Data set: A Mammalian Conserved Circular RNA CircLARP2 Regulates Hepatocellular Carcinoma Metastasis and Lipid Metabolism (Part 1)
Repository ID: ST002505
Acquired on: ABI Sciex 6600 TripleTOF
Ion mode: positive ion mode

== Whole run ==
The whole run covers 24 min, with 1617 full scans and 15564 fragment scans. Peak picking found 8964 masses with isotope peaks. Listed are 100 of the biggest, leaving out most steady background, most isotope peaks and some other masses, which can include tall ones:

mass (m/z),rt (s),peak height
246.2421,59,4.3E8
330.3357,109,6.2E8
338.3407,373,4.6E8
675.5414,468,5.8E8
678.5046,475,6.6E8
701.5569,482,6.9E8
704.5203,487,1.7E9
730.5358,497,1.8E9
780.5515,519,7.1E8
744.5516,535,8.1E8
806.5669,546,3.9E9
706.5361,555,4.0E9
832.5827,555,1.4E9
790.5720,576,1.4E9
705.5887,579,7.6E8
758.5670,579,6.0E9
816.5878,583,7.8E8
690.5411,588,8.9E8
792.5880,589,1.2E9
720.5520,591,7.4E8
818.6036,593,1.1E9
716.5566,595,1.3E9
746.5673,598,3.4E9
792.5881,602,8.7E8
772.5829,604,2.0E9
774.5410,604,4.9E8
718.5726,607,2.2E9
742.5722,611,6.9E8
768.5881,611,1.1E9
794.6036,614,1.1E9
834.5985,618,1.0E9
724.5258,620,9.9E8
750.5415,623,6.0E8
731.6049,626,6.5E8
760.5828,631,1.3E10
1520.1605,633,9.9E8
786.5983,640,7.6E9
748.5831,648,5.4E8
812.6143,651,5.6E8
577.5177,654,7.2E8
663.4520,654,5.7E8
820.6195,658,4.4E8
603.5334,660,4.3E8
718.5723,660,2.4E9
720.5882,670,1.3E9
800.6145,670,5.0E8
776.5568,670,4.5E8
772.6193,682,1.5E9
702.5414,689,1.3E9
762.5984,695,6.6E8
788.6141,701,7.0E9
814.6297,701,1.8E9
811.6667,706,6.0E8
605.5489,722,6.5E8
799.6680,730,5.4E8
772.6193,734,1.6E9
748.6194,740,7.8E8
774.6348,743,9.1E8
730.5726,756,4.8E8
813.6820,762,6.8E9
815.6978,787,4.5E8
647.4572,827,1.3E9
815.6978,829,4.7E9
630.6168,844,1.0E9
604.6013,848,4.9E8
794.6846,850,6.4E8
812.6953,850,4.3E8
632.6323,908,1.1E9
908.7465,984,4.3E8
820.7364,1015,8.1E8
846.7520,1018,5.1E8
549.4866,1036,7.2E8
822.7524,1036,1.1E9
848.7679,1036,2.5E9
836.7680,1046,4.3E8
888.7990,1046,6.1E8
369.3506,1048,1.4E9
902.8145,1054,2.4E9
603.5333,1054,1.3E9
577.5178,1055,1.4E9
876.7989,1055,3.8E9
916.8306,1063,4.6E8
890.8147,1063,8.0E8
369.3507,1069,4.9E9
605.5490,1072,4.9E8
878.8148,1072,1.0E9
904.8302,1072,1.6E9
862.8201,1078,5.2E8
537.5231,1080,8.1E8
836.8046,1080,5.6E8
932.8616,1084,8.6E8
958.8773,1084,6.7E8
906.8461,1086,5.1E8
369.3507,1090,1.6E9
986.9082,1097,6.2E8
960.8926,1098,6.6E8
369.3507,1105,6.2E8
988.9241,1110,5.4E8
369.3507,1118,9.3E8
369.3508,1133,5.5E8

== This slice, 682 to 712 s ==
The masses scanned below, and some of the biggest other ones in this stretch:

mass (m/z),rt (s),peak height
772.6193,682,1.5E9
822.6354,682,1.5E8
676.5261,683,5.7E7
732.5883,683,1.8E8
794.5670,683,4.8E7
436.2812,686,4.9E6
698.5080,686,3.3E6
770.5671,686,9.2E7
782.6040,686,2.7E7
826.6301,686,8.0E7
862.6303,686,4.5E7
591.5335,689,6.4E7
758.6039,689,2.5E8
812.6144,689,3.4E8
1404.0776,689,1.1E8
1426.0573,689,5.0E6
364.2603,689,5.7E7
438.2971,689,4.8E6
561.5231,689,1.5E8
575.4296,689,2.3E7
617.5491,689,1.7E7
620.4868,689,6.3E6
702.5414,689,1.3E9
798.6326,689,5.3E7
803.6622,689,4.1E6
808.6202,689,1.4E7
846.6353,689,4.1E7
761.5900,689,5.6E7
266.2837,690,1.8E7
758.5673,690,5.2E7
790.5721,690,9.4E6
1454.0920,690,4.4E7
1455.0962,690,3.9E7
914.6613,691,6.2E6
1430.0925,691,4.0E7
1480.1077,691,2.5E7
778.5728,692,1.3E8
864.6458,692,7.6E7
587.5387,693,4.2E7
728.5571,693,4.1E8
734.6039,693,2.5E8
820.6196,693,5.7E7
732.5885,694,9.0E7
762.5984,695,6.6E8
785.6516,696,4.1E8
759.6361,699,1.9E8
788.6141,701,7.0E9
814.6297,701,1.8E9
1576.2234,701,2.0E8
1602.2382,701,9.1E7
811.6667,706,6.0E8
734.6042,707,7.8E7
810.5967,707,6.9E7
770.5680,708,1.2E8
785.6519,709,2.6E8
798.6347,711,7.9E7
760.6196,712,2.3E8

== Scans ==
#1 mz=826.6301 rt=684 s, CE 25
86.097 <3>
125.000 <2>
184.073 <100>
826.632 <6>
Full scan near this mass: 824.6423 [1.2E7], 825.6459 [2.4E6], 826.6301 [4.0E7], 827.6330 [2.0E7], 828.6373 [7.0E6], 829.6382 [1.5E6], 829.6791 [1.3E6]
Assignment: Ion formula probably C47H89NO8P+.

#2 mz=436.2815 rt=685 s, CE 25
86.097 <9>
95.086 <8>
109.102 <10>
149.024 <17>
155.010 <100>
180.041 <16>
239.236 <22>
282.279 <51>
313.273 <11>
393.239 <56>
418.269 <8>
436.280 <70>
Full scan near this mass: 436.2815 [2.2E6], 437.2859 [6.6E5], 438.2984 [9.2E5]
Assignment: Tentatively the lipid LPE O-16:2 (C21H42NO6P, [M+H]+).

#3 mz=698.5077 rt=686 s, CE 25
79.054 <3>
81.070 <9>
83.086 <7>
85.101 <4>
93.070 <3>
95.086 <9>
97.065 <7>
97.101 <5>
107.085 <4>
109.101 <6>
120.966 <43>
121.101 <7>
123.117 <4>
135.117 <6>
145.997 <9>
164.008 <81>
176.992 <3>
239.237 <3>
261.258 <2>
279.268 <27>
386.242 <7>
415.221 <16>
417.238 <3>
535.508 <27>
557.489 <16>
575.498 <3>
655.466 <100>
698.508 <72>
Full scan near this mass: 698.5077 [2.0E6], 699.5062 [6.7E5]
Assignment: Precursor loses C2H8NO4P to 557.489. C37H74NNaO7P+; most likely C37H74NO7P as [M+Na]+. No structure assigned.

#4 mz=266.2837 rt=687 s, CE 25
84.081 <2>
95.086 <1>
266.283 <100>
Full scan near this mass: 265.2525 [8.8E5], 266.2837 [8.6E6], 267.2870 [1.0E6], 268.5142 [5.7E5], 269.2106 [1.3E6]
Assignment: The ion is C18H36N+. May be an in-source fragment.

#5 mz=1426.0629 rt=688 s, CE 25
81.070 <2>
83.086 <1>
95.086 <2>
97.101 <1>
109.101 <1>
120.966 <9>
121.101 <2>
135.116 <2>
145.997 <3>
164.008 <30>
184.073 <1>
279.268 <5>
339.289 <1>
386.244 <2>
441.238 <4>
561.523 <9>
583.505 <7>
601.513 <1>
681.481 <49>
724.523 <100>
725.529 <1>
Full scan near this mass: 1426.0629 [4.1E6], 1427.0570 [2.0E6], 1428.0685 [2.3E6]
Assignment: Ion formula probably C78H152N2NaO14P2+. Another ion of the same compound would help confirm this. Some main peaks are unassigned, so the spectrum may be mixed.

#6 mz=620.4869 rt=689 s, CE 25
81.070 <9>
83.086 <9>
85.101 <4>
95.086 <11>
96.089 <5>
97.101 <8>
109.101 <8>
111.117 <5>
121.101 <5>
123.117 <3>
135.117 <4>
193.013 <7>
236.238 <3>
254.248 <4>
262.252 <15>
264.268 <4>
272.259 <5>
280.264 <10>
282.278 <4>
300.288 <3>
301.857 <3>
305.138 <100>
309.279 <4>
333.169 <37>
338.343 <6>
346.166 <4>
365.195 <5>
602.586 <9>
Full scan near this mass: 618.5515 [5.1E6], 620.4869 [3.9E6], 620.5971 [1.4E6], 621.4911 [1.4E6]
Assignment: The ion is C37H66NO6+.

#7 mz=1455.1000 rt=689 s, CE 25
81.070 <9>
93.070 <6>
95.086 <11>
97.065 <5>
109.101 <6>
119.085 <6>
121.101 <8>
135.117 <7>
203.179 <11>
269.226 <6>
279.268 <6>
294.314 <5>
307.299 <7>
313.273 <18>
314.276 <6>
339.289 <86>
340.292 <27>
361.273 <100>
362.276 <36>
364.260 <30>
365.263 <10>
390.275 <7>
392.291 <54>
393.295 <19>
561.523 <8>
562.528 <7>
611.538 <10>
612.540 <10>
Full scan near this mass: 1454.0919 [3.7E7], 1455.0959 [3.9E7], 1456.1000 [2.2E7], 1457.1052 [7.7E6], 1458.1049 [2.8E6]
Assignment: Small ions: 135.117 C10H15+, 121.101 C9H13+, 119.085 C9H11+, 95.086 C7H11+, 81.070 C6H9+. Formula: undetermined. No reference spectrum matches.

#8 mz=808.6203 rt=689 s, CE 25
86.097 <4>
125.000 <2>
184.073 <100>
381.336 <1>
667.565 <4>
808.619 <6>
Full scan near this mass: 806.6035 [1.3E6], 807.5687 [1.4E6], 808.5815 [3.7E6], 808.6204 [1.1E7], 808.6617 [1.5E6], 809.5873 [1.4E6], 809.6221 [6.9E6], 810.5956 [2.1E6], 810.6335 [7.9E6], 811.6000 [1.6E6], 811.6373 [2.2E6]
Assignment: Ion formula probably C47H87NO7P+.

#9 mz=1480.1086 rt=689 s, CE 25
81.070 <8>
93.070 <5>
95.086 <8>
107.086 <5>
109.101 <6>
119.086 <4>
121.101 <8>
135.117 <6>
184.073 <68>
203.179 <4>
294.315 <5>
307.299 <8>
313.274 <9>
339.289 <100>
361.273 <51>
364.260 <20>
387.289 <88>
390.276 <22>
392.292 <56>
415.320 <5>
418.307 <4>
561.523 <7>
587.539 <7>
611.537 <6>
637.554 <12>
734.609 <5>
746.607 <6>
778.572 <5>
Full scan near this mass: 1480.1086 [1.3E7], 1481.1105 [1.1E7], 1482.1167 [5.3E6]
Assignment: Ion formula probably C84H157N2O14P2+.

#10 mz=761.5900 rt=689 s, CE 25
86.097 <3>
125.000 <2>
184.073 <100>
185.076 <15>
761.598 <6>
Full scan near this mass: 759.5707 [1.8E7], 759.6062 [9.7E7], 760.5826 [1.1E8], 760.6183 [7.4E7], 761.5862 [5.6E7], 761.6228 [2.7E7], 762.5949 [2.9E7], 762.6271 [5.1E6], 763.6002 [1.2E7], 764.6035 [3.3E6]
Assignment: Likely the lipid PC 34:1 (C42H82NO8P, [M+H]+). The selected precursor is its M+1 isotope peak.

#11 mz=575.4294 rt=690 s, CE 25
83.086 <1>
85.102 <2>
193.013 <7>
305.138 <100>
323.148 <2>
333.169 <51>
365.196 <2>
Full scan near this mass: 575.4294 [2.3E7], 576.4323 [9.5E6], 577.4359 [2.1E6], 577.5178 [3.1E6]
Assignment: Tentatively 4-O-decyl 1-O,2-O-dioctyl benzene-1,2,4-tricarboxylate, CCCCCCCCCCOC(=O)c1ccc(C(=O)OCCCCCCCC)c(C(=O)OCCCCCCCC)c1 or a related isomer (C35H58O6, [M+H]+).

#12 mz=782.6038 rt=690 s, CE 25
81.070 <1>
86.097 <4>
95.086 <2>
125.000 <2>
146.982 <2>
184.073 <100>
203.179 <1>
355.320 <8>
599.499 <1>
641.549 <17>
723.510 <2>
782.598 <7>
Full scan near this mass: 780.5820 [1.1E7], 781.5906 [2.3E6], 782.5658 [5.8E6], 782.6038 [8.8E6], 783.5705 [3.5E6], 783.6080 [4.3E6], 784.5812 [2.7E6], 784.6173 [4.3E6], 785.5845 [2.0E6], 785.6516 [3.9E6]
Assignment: Ion formula probably C45H85NO7P+.

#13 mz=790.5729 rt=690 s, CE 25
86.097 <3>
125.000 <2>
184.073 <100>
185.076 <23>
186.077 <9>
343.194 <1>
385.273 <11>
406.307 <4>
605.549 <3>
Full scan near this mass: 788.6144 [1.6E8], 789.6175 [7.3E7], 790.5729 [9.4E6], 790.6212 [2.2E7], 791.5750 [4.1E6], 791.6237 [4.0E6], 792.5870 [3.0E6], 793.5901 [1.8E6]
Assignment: Ion formula probably C44H82NNaO7P+. The spectrum may be mixed.

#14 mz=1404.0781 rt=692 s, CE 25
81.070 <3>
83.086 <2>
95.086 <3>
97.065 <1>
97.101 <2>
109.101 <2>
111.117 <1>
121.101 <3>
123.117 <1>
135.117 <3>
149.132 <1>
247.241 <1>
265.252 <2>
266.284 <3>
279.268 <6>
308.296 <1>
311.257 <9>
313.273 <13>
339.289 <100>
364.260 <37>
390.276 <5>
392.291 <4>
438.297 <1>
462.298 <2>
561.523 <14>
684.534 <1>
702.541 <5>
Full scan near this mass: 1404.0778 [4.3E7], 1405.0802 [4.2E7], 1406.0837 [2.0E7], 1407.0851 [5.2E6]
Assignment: Lipid PE O-34:2 (C39H76NO7P, [2M+H]+); chains and positions are not fixed. Another ion of the same compound would help confirm this.

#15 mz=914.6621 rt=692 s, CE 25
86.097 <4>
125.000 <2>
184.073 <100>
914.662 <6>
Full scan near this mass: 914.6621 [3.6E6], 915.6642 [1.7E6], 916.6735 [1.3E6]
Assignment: C54H93NO8P+; most likely C54H92NO8P as [M+H]+. No structure assigned.

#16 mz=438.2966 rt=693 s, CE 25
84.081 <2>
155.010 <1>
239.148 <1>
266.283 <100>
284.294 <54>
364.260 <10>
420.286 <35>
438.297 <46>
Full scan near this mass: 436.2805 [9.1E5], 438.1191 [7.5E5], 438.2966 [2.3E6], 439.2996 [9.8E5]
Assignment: Precursor loses H2O to 420.286. The ion is C21H45NO6P+.

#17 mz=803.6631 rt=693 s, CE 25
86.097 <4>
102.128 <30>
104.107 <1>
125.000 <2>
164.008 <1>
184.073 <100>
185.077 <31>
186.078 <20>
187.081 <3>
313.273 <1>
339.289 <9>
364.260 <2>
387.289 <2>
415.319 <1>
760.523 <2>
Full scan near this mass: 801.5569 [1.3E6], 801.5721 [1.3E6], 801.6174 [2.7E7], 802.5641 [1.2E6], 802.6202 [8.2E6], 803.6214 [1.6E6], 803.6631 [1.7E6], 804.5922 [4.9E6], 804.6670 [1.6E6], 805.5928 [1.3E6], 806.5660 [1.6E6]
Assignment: Ion formula probably C45H92N2O7P+.

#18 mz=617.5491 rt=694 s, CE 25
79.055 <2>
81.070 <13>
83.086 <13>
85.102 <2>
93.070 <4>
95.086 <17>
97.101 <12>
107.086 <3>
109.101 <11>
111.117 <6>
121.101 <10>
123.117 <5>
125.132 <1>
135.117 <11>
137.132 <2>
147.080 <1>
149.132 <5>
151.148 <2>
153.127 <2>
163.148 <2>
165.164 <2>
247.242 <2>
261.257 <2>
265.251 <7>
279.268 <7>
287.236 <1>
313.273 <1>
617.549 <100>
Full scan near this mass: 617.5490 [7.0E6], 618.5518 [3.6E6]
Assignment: Ion formula probably C40H73O4+.

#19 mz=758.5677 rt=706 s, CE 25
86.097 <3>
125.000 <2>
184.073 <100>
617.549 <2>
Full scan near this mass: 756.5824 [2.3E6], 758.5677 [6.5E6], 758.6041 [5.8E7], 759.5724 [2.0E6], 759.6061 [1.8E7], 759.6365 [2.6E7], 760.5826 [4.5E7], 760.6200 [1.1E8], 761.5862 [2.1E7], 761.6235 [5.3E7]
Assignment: Lipid PC 34:2 (C42H80NO8P, [M+H]+); chains and positions are not fixed.

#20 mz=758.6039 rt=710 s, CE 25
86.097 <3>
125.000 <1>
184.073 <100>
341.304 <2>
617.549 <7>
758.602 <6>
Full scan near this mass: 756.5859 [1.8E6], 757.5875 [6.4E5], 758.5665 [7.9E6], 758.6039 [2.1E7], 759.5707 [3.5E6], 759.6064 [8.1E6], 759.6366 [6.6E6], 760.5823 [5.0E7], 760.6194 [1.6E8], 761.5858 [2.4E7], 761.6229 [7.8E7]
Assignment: The ion is C43H85NO7P+.

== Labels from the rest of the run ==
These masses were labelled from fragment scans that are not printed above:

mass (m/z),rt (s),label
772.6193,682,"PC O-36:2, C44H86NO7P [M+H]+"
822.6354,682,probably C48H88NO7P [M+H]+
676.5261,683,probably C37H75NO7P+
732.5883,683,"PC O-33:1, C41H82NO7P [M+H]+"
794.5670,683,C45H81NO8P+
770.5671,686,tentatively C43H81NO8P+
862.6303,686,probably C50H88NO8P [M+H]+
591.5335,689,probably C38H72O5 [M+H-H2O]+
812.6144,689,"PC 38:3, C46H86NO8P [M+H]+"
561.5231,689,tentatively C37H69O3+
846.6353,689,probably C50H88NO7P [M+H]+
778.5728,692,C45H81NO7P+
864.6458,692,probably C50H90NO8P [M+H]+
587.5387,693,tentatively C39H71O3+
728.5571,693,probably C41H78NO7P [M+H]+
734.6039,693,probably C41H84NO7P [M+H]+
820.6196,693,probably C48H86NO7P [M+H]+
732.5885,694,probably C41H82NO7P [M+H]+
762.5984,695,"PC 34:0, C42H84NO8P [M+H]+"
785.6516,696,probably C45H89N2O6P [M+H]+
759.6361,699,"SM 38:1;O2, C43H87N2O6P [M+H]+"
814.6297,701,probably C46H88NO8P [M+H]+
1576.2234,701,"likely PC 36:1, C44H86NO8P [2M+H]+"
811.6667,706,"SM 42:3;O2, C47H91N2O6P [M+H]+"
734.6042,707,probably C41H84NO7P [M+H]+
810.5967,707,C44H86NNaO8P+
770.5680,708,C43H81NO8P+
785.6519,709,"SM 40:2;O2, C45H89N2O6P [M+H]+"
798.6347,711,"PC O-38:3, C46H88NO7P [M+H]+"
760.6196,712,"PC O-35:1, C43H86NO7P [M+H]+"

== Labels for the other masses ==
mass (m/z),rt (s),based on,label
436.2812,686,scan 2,"tentatively LPE O-16:2, C21H42NO6P [M+H]+"
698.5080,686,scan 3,probably C37H74NO7P [M+Na]+
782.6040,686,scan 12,tentatively C45H85NO7P+
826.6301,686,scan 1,tentatively C47H89NO8P+
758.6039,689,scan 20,C43H85NO7P+
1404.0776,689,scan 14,"likely PE O-34:2, C39H76NO7P [2M+H]+"
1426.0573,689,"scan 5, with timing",probably [2M+Na]+ of the molecule that gives 1404.0776 (likely PE O-34:2)
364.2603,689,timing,probably an in-source fragment of the molecule that gives 1404.0776 (likely PE O-34:2)
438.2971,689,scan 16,probably C21H45NO6P+
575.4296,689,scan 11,"tentatively 4-O-decyl 1-O,2-O-dioctyl benzene-1,2,4-tricarboxylate or an isomer, C35H58O6 [M+H]+, usually a lab contaminant"
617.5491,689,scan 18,tentatively C40H73O4+
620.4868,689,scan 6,probably C37H66NO6+
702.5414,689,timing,probably [M+H]+ of the molecule that gives 1404.0776 (likely PE O-34:2)
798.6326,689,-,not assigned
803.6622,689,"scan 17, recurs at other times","tentatively C45H92N2O7P+ (perhaps background, or a peak's tail)"
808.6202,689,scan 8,tentatively C47H87NO7P+
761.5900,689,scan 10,perhaps an isotope peak of C42H83NO8P+
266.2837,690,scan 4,C18H36N+
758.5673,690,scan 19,"PC 34:2, C42H80NO8P [M+H]+"
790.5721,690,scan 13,tentatively C44H82NNaO7P+ (the spectrum may be mixed)
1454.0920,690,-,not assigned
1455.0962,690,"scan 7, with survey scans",probably an isotope peak of 1454.0920
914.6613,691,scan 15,probably C54H92NO8P [M+H]+
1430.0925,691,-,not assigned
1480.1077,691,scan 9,tentatively C84H157N2O14P2+
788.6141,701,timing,probably [M+H]+ of the molecule that gives 1576.2234 (likely PC 36:1)
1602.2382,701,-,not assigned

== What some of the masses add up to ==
- At 689 s, 4 masses probably come from one molecule, likely PE O-34:2 (C39H76NO7P): 1404.0776 [2M+H]+, 702.5414 [M+H]+, 1426.0573 [2M+Na]+ and 364.2603 fragment.
- At 701 s, 2 masses probably come from one molecule, likely PC 36:1 (C44H86NO8P): 1576.2234 [2M+H]+ and 788.6141 [M+H]+.